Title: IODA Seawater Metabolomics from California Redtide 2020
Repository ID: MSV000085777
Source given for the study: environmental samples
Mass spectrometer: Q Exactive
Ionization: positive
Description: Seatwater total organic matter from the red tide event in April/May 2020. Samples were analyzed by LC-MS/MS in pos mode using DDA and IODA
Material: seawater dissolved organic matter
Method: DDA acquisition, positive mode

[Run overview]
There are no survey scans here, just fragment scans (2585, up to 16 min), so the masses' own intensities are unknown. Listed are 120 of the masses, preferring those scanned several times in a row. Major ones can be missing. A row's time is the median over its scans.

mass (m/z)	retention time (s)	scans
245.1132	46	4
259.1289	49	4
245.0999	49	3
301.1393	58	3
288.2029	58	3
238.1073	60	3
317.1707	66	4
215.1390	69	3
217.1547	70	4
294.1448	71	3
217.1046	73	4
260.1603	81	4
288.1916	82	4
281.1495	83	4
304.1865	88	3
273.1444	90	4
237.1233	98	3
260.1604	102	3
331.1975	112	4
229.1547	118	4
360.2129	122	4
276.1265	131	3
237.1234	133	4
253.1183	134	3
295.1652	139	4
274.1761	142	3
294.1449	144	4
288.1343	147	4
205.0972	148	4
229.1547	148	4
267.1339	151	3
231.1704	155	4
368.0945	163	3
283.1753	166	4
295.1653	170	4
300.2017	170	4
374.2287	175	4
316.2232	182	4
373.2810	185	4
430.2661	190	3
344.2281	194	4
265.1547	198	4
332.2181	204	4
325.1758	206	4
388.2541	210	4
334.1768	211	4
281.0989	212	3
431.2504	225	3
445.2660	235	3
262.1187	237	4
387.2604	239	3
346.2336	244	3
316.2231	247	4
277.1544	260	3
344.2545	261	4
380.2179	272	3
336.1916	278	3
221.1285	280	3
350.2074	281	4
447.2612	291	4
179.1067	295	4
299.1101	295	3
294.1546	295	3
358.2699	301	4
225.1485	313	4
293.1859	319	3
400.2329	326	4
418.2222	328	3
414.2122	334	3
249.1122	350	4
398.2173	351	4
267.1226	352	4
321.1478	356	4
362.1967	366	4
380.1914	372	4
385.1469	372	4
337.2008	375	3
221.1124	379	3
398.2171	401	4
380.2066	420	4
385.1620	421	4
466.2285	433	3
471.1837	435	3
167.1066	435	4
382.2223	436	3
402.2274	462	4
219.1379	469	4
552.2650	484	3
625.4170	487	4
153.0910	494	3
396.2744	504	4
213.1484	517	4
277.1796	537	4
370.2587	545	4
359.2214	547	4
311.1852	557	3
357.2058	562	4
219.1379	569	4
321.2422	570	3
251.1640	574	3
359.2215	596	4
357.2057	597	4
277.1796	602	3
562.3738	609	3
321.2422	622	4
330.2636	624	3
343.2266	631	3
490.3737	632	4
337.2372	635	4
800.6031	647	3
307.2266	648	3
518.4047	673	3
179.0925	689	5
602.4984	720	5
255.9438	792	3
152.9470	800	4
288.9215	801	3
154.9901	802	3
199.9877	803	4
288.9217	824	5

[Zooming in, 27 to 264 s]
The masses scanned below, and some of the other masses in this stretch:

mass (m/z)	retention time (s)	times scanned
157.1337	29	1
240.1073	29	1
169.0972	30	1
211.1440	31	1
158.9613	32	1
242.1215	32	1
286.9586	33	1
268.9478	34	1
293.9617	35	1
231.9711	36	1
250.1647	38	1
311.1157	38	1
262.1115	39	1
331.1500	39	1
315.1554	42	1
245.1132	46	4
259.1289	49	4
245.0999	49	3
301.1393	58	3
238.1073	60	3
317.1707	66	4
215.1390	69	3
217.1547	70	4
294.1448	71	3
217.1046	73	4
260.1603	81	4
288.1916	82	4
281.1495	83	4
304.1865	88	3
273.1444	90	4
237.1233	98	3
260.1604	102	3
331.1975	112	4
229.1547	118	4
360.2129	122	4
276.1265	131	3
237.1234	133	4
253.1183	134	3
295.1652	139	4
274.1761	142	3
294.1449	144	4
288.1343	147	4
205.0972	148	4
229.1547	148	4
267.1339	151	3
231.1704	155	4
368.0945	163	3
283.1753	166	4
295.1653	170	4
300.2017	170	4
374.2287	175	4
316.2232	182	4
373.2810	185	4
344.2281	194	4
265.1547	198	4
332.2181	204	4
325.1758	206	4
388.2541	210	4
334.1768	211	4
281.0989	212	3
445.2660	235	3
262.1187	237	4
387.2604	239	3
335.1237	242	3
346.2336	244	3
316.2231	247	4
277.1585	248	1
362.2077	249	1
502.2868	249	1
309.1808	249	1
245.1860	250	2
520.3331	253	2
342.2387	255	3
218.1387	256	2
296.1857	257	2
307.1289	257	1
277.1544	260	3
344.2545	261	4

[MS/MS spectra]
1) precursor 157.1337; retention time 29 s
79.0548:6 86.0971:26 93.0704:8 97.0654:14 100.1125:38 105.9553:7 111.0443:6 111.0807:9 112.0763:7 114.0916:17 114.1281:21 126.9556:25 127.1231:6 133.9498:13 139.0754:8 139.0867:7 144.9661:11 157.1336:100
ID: Tentative composition C8H17N2O+.
Annotated peaks:
- 157.1336: C8H17N2O+ precursor
- 127.1231: C7H15N2+
- 114.1281: C7H16N+
- 114.0916: C6H12NO+
- 112.0763: C6H10NO+
- 111.0807: C7H11O+
- 100.1125: C6H14N+
- 97.0654: C6H9O+
- 93.0704: C7H9+
- 86.0971: C5H12N+
- 79.0548: C6H7+

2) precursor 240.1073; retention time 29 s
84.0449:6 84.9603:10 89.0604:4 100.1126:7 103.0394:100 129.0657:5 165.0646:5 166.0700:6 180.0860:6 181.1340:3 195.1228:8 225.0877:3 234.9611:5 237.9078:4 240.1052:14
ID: Tentative composition C8H18NO7+.
Annotated peaks:
- 180.0860: C6H14NO5+
- 103.0394: C4H7O3+
- 100.1126: C6H14N+
- 89.0604: C4H9O2+
- 84.0449: C4H6NO+

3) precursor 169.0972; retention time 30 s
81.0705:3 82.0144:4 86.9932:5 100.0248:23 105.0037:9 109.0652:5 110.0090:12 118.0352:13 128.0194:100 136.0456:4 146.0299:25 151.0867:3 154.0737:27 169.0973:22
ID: Tentative composition C8H13N2O2+. Much of the strong signal is not assigned to this ion.

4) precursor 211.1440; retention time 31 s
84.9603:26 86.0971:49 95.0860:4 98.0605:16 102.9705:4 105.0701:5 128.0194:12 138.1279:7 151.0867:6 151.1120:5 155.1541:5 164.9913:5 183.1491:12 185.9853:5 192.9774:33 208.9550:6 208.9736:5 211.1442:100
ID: Tentative composition C11H19N2O2+.
Annotated peaks:
- 211.1442: C11H19N2O2+ precursor
- 183.1491: C10H19N2O+
- 155.1541: C9H19N2+
- 151.1120: C10H15O+
- 151.0867: C8H11N2O+
- 138.1279: C9H16N+
- 105.0701: C8H9+
- 98.0605: C5H8NO+
- 95.0860: C7H11+
- 86.0971: C5H12N+

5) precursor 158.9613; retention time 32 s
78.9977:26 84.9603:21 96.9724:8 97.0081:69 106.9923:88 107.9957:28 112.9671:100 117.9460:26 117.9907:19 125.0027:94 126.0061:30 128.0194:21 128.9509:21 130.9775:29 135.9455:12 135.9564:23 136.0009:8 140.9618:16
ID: Reads as salt cluster ion.

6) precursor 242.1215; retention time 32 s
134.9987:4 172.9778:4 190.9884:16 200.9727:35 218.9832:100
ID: Ion formula C11H17N2O4+; adduct and structure open. What was isolated is the M+1 isotope of that ion.

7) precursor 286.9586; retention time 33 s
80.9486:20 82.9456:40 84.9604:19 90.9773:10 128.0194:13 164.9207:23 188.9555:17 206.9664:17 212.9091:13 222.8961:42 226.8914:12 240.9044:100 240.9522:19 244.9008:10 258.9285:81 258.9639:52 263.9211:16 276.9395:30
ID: Reads as inorganic or metal-containing ion.

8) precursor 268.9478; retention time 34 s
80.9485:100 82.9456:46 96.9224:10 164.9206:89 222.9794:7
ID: Reads as inorganic or metal-containing ion.

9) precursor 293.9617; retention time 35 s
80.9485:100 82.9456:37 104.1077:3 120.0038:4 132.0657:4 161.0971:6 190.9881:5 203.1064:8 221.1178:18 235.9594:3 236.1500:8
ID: Reads as inorganic or metal-containing ion. A better scan would help confirm this.

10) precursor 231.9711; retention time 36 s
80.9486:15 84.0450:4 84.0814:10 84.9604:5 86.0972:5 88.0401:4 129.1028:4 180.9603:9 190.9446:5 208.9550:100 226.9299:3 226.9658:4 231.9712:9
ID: Reads as inorganic or metal-containing ion.

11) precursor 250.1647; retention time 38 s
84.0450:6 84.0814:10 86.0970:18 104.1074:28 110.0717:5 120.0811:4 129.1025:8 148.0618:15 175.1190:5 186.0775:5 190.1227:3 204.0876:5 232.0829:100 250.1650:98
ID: Mass differences fit C6H10O4 to 104.1074. Small ions: 148.0618 C6H6N5+, 129.1025 C6H13N2O+, 104.1074 C5H14NO+, 86.0970 C5H12N+, 84.0814 C5H10N+.

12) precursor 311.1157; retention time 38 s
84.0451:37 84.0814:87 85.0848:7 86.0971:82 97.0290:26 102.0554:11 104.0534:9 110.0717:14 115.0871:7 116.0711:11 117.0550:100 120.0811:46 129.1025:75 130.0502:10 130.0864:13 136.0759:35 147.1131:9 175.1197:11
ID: Small ions: 147.1131 C6H15N2O2+, 136.0759 C8H10NO+, 130.0864 C6H12NO2+, 130.0502 C5H8NO3+, 129.1025 C6H13N2O+, 120.0811 C8H10N+, 117.0550 C5H9O3+, 116.0711 C5H10NO2+, 115.0871 C5H11N2O+, 110.0717 C5H8N3+, 102.0554 C4H8NO2+, 97.0290 C5H5O2+, 86.0971 C5H12N+, 84.0814 C5H10N+.

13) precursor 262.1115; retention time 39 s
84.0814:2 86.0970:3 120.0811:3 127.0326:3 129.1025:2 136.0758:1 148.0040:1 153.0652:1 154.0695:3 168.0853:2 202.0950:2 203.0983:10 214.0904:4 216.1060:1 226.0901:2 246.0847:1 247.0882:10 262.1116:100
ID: Ion formula C10H17N2O6+; adduct and structure open. What was isolated is the M+1 isotope of that ion.

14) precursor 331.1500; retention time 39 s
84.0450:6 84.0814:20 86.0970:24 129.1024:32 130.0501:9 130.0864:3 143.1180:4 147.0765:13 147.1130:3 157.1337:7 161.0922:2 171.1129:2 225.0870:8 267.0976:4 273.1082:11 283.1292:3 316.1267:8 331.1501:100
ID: Ion C14H23N2O7+, likely [M+H]+ of C14H22N2O7; structure open. A better scan would help confirm this.
Candidates for C14H22N2O7 [M+H]+, with the chance of each:
- Euhalothece-362, COC1=C(NC(C)C(=O)O)CC(O)(CO)CC1=NC=C(O)CO, p=0.07
- COC1=C(NCCCC(=O)O)CC(O)(CO)CC1=NCC(=O)O, p=0.04
- none of these, p=0.89
Annotated peaks:
- 331.1501: C14H23N2O7+ precursor
- 316.1267: C13H20N2O7+•
- 283.1292: C13H19N2O5+
- 273.1082: C11H17N2O6+
- 267.0976: C12H15N2O5+
- 225.0870: C10H13N2O4+
- 171.1129: C8H15N2O2+
- 161.0922: C6H13N2O3+
- 157.1337: C8H17N2O+
- 147.1130: C6H15N2O2+
- 147.0765: C5H11N2O3+
- 143.1180: C7H15N2O+
- 130.0864: C6H12NO2+
- 130.0501: C5H8NO3+
- 129.1024: C6H13N2O+
- 86.0970: C5H12N+
- 84.0814: C5H10N+
- 84.0450: C4H6NO+

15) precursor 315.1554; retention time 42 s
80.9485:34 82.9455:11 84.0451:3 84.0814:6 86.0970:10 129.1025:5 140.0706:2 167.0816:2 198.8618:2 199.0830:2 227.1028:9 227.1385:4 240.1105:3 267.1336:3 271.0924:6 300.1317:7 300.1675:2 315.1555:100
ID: Ion C14H23N2O6+, likely [M+H]+ of C14H22N2O6; structure open. A better scan would help confirm this.
Annotated peaks:
- 315.1555: C14H23N2O6+ precursor
- 300.1317: C13H20N2O6+•
- 271.0924: C11H15N2O6+
- 267.1336: C13H19N2O4+
- 227.1385: C11H19N2O3+
- 227.1028: C10H15N2O4+
- 167.0816: C8H11N2O2+
- 140.0706: C7H10NO2+
- 129.1025: C6H13N2O+
- 86.0970: C5H12N+
- 84.0814: C5H10N+
- 84.0451: C4H6NO+

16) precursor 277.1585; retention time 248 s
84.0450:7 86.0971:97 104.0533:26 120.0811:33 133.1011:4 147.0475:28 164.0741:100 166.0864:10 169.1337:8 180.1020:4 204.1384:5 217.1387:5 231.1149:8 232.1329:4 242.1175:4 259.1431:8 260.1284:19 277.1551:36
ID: Ion C12H25N2O3S+, likely [M+H]+ of C12H24N2O3S; structure open. Class: Carboxylic acids and derivatives.
Candidates for C12H24N2O3S [M+H]+, with the chance of each:
- COC(=O)C(CCSC)NC(=O)C(N)CC(C)C (in silico), p=0.12
- none of these, p=0.88
Annotated peaks:
- 169.1337: C9H17N2O+
- 166.0864: C9H12NO2+
- 164.0741: C6H14NO2S+
- 147.0475: C6H11O2S+
- 120.0811: C8H10N+
- 104.0533: C4H10NS+
- 86.0971: C5H12N+
- 84.0450: C4H6NO+

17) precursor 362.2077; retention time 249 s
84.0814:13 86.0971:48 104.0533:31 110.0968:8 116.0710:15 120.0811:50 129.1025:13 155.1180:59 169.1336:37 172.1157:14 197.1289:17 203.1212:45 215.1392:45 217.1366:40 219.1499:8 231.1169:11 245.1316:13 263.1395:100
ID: Ion C19H28N3O4+, likely [M+H]+ of C19H27N3O4; structure open.
Candidates for C19H27N3O4 [M+H]+, with the chance of each:
- Val-Pro-Phe, CC(C)C(N)C(=O)N1CCCC1C(=O)NC(Cc1ccccc1)C(=O)O, p=0.49
- Val-Phe-Pro, CC(C)C(N)C(=O)NC(Cc1ccccc1)C(=O)N1CCCC1C(=O)O, p=0.04
- Phe-Pro-Val, CC(C)C(NC(=O)C1CCCN1C(=O)C(N)Cc1ccccc1)C(=O)O, p=0.04
- none of these, p=0.43
Annotated peaks:
- 263.1395: C14H19N2O3+
- 231.1169: C18H15+
- 219.1499: C13H19N2O+
- 215.1392: C10H19N2O3+
- 197.1289: C10H17N2O2+
- 169.1336: C9H17N2O+
- 155.1180: C8H15N2O+
- 129.1025: C6H13N2O+
- 120.0811: C8H10N+
- 116.0710: C5H10NO2+
- 110.0968: C7H12N+
- 86.0971: C5H12N+
- 84.0814: C5H10N+

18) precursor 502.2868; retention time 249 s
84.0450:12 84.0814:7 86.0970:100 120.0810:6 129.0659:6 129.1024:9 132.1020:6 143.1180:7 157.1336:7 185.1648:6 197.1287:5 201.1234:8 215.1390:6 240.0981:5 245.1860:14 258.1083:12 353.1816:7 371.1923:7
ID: Ion C22H40N5O8+, likely [M+H]+ of C22H39N5O8; structure open.
Annotated peaks:
- 371.1923: C16H27N4O6+
- 353.1816: C16H25N4O5+
- 258.1083: C10H16N3O5+
- 245.1860: C12H25N2O3+
- 240.0981: C10H14N3O4+
- 215.1390: C10H19N2O3+
- 201.1234: C9H17N2O3+
- 197.1287: C10H17N2O2+
- 185.1648: C10H21N2O+
- 157.1336: C8H17N2O+
- 143.1180: C7H15N2O+
- 132.1020: C6H14NO2+
- 129.1024: C6H13N2O+
- 129.0659: C5H9N2O2+
- 120.0810: C8H10N+
- 86.0970: C5H12N+
- 84.0814: C5H10N+
- 84.0450: C4H6NO+

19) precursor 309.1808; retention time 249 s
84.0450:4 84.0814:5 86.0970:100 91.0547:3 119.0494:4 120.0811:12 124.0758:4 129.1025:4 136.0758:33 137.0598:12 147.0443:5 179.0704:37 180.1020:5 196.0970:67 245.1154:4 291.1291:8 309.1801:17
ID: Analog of Ile-Tyr (CCC(C)C(N)C(=O)NC(Cc1ccc(O)cc1)C(=O)O); mass difference +14.0157, +CH2. 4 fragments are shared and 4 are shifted. Likely C16H24N2O4, observed as [M+H]+. The link is tentative.
Annotated peaks:
- 309.1801: C16H25N2O4+ precursor
- 196.0970: C10H14NO3+
- 179.0704: C10H11O3+
- 147.0443: C9H7O2+
- 137.0598: C8H9O2+
- 136.0758: C8H10NO+
- 129.1025: C6H13N2O+
- 120.0811: C8H10N+
- 119.0494: C8H7O+
- 91.0547: C7H7+
- 86.0970: C5H12N+
- 84.0814: C5H10N+

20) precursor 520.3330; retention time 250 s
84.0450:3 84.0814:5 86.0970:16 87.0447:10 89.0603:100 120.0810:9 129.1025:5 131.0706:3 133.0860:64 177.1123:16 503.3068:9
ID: Ion formula C22H50NO12+; adduct and structure open. Class: Organooxygen compounds.
Annotated peaks:
- 503.3068: C22H47O12+
- 177.1123: C8H17O4+
- 89.0603: C4H9O2+
- 87.0447: C4H7O2+

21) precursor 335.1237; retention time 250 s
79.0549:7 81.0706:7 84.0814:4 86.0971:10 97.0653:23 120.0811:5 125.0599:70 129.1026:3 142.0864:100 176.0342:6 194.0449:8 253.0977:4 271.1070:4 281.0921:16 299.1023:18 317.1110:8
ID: Tentative composition C16H19N2O6+.
Annotated peaks:
- 299.1023: C16H15N2O4+
- 281.0921: C16H13N2O3+
- 253.0977: C15H13N2O2+
- 194.0449: C9H8NO4+
- 176.0342: C9H6NO3+
- 142.0864: C7H12NO2+
- 125.0599: C7H9O2+
- 120.0811: C8H10N+
- 97.0653: C6H9O+
- 86.0971: C5H12N+
- 84.0814: C5H10N+
- 81.0706: C6H9+
- 79.0549: C6H7+

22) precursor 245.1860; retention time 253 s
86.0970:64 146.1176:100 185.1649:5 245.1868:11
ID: Ion C12H25N2O3+, likely [M+H]+ of C12H24N2O3; structure open. Class: Carboxylic acids and derivatives.
Candidates for C12H24N2O3 [M+H]+, with the chance of each:
- COC(=O)C(CC(C)C)NC(=O)C(N)C(C)C, p=0.12
- none of these, p=0.88
Annotated peaks:
- 245.1868: C12H25N2O3+ precursor
- 185.1649: C10H21N2O+
- 146.1176: C7H16NO2+
- 86.0970: C5H12N+

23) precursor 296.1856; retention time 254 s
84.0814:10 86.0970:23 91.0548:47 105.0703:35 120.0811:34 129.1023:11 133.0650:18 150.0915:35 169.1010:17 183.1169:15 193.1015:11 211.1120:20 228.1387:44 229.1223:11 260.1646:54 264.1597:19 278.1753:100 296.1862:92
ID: Ion formula C16H26NO4+; adduct and structure open.
Annotated peaks:
- 296.1862: C16H26NO4+ precursor
- 278.1753: C16H24NO3+
- 264.1597: C15H22NO3+
- 260.1646: C16H22NO2+
- 229.1223: C15H17O2+
- 228.1387: C15H18NO+
- 211.1120: C15H15O+
- 193.1015: C15H13+
- 183.1169: C14H15+
- 169.1010: C13H13+
- 150.0915: C9H12NO+
- 133.0650: C9H9O+
- 120.0811: C8H10N+
- 105.0703: C8H9+
- 91.0548: C7H7+
- 86.0970: C5H12N+
- 84.0814: C5H10N+

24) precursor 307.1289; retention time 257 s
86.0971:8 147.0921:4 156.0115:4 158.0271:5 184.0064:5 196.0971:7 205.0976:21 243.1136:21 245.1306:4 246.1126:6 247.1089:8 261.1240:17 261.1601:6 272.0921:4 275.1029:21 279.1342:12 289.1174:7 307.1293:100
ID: Ion C15H19N2O5+, likely [M+H]+ of C15H18N2O5; structure open.
Annotated peaks:
- 307.1293: C15H19N2O5+ precursor
- 279.1342: C14H19N2O4+
- 275.1029: C14H15N2O4+
- 272.0921: C15H14NO4+
- 261.1240: C14H17N2O3+
- 247.1089: C13H15N2O3+
- 246.1126: C14H16NO3+
- 243.1136: C14H15N2O2+
- 205.0976: C11H13N2O2+
- 196.0971: C10H14NO3+
- 147.0921: C9H11N2+
- 86.0971: C5H12N+

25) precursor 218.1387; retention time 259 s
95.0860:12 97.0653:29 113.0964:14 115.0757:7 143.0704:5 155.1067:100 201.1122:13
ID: Ion formula C10H20NO4+; adduct and structure open.
Annotated peaks:
- 201.1122: C10H17O4+
- 155.1067: C9H15O2+
- 143.0704: C7H11O3+
- 115.0757: C6H11O2+
- 113.0964: C7H13O+
- 97.0653: C6H9O+
- 95.0860: C7H11+

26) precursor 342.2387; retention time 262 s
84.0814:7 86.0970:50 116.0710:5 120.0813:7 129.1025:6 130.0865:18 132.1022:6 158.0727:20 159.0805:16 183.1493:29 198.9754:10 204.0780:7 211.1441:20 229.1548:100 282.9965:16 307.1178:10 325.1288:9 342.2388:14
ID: Ion C17H32N3O4+, likely [M+H]+ of C17H31N3O4; structure open. Class: Carboxylic acids and derivatives.
Candidates for C17H31N3O4 [M+H]+, with the chance of each:
- diprotin A, CCC(C)C(N)C(=O)N1CCCC1C(=O)NC(C(=O)O)C(C)CC, p=0.22
- Leu-Pro-Ile, CCC(C)C(NC(=O)C1CCCN1C(=O)C(N)CC(C)C)C(=O)O, p=0.07
- Ile-Pro-Leu, CCC(C)C(N)C(=O)N1CCCC1C(=O)NC(CC(C)C)C(=O)O, p=0.05
- none of these, p=0.66
Annotated peaks:
- 342.2388: C17H32N3O4+ precursor
- 229.1548: C11H21N2O3+
- 211.1441: C11H19N2O2+
- 183.1493: C10H19N2O+
- 159.0805: C11H11O+
- 158.0727: C11H10O+•
- 132.1022: C6H14NO2+
- 130.0865: C6H12NO2+
- 129.1025: C6H13N2O+
- 120.0813: C8H10N+
- 116.0710: C5H10NO2+
- 86.0970: C5H12N+
- 84.0814: C5H10N+

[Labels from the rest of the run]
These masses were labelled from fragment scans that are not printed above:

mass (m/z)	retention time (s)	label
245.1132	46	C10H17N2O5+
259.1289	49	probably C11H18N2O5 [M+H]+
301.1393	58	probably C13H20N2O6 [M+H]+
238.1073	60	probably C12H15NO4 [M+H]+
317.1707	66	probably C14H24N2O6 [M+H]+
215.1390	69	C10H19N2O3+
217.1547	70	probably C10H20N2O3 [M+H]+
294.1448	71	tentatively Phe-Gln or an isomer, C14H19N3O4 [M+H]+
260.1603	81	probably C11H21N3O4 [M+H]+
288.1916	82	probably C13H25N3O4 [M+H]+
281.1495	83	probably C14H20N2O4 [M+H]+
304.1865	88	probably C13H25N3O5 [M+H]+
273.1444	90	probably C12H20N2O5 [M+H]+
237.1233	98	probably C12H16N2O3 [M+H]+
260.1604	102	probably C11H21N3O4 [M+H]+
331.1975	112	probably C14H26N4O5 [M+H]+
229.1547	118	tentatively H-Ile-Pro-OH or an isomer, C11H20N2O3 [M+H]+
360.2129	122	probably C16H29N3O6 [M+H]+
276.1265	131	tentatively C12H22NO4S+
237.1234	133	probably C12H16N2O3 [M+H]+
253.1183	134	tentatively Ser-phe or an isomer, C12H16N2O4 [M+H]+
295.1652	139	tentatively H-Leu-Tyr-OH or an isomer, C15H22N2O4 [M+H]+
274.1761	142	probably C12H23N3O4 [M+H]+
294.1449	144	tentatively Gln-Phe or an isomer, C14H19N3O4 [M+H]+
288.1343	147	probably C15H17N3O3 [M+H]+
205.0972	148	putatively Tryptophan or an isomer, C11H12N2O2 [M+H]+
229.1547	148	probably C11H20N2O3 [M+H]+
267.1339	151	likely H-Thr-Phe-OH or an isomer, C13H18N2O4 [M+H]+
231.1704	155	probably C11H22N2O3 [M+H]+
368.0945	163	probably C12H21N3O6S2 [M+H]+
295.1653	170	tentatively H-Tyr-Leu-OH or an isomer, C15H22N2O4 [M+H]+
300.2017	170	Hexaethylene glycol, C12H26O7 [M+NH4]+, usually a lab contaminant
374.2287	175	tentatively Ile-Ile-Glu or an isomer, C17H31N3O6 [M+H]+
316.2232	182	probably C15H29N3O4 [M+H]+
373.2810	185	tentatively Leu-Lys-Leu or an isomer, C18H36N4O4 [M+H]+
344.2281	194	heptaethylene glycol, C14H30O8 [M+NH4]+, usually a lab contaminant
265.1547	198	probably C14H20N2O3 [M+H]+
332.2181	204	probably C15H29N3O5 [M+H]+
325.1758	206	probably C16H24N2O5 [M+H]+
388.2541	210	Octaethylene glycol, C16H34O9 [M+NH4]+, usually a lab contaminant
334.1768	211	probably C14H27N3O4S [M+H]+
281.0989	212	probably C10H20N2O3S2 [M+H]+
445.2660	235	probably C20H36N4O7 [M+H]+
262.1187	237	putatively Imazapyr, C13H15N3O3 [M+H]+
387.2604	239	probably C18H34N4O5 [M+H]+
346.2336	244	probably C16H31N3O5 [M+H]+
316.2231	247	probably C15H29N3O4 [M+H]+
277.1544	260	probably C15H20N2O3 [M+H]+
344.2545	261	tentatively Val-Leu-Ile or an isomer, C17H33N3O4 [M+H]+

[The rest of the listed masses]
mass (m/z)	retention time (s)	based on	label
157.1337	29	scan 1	tentatively C8H17N2O+
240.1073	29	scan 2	tentatively C8H18NO7+
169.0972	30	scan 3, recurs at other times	tentatively C8H13N2O2+ (the spectrum may be mixed) (perhaps background, or a peak's tail)
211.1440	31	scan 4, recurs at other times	tentatively C11H19N2O2+ (perhaps background, or a peak's tail)
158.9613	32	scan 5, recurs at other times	probably a salt cluster ion (perhaps background, or a peak's tail)
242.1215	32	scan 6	perhaps an isotope peak of C11H17N2O4+
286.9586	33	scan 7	probably an inorganic or metal-containing ion
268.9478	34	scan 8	probably an inorganic or metal-containing ion
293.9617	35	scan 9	probably an inorganic or metal-containing ion
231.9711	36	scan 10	probably an inorganic or metal-containing ion
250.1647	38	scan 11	not assigned
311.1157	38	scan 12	not assigned
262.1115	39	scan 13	perhaps an isotope peak of C10H17N2O6+
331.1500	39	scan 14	probably C14H22N2O7 [M+H]+
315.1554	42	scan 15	probably C14H22N2O6 [M+H]+
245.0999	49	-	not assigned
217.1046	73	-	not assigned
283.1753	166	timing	probably [M+H]+ of the molecule that gives 300.2017 (Hexaethylene glycol), usually a lab contaminant
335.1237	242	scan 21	tentatively C16H19N2O6+
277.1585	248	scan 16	probably C12H24N2O3S [M+H]+
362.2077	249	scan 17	probably C19H27N3O4 [M+H]+
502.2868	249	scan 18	probably C22H39N5O8 [M+H]+
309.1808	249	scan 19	probably C16H24N2O4 [M+H]+
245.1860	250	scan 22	probably C12H24N2O3 [M+H]+
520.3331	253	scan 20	C22H50NO12+
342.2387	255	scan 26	probably C17H31N3O4 [M+H]+
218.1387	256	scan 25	C10H20NO4+
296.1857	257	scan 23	C16H26NO4+
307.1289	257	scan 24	probably C15H18N2O5 [M+H]+

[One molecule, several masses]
- At 170 s, 2 masses probably come from one molecule, Hexaethylene glycol (C12H26O7), usually a lab contaminant: 300.2017 [M+NH4]+ and 283.1753 [M+H]+.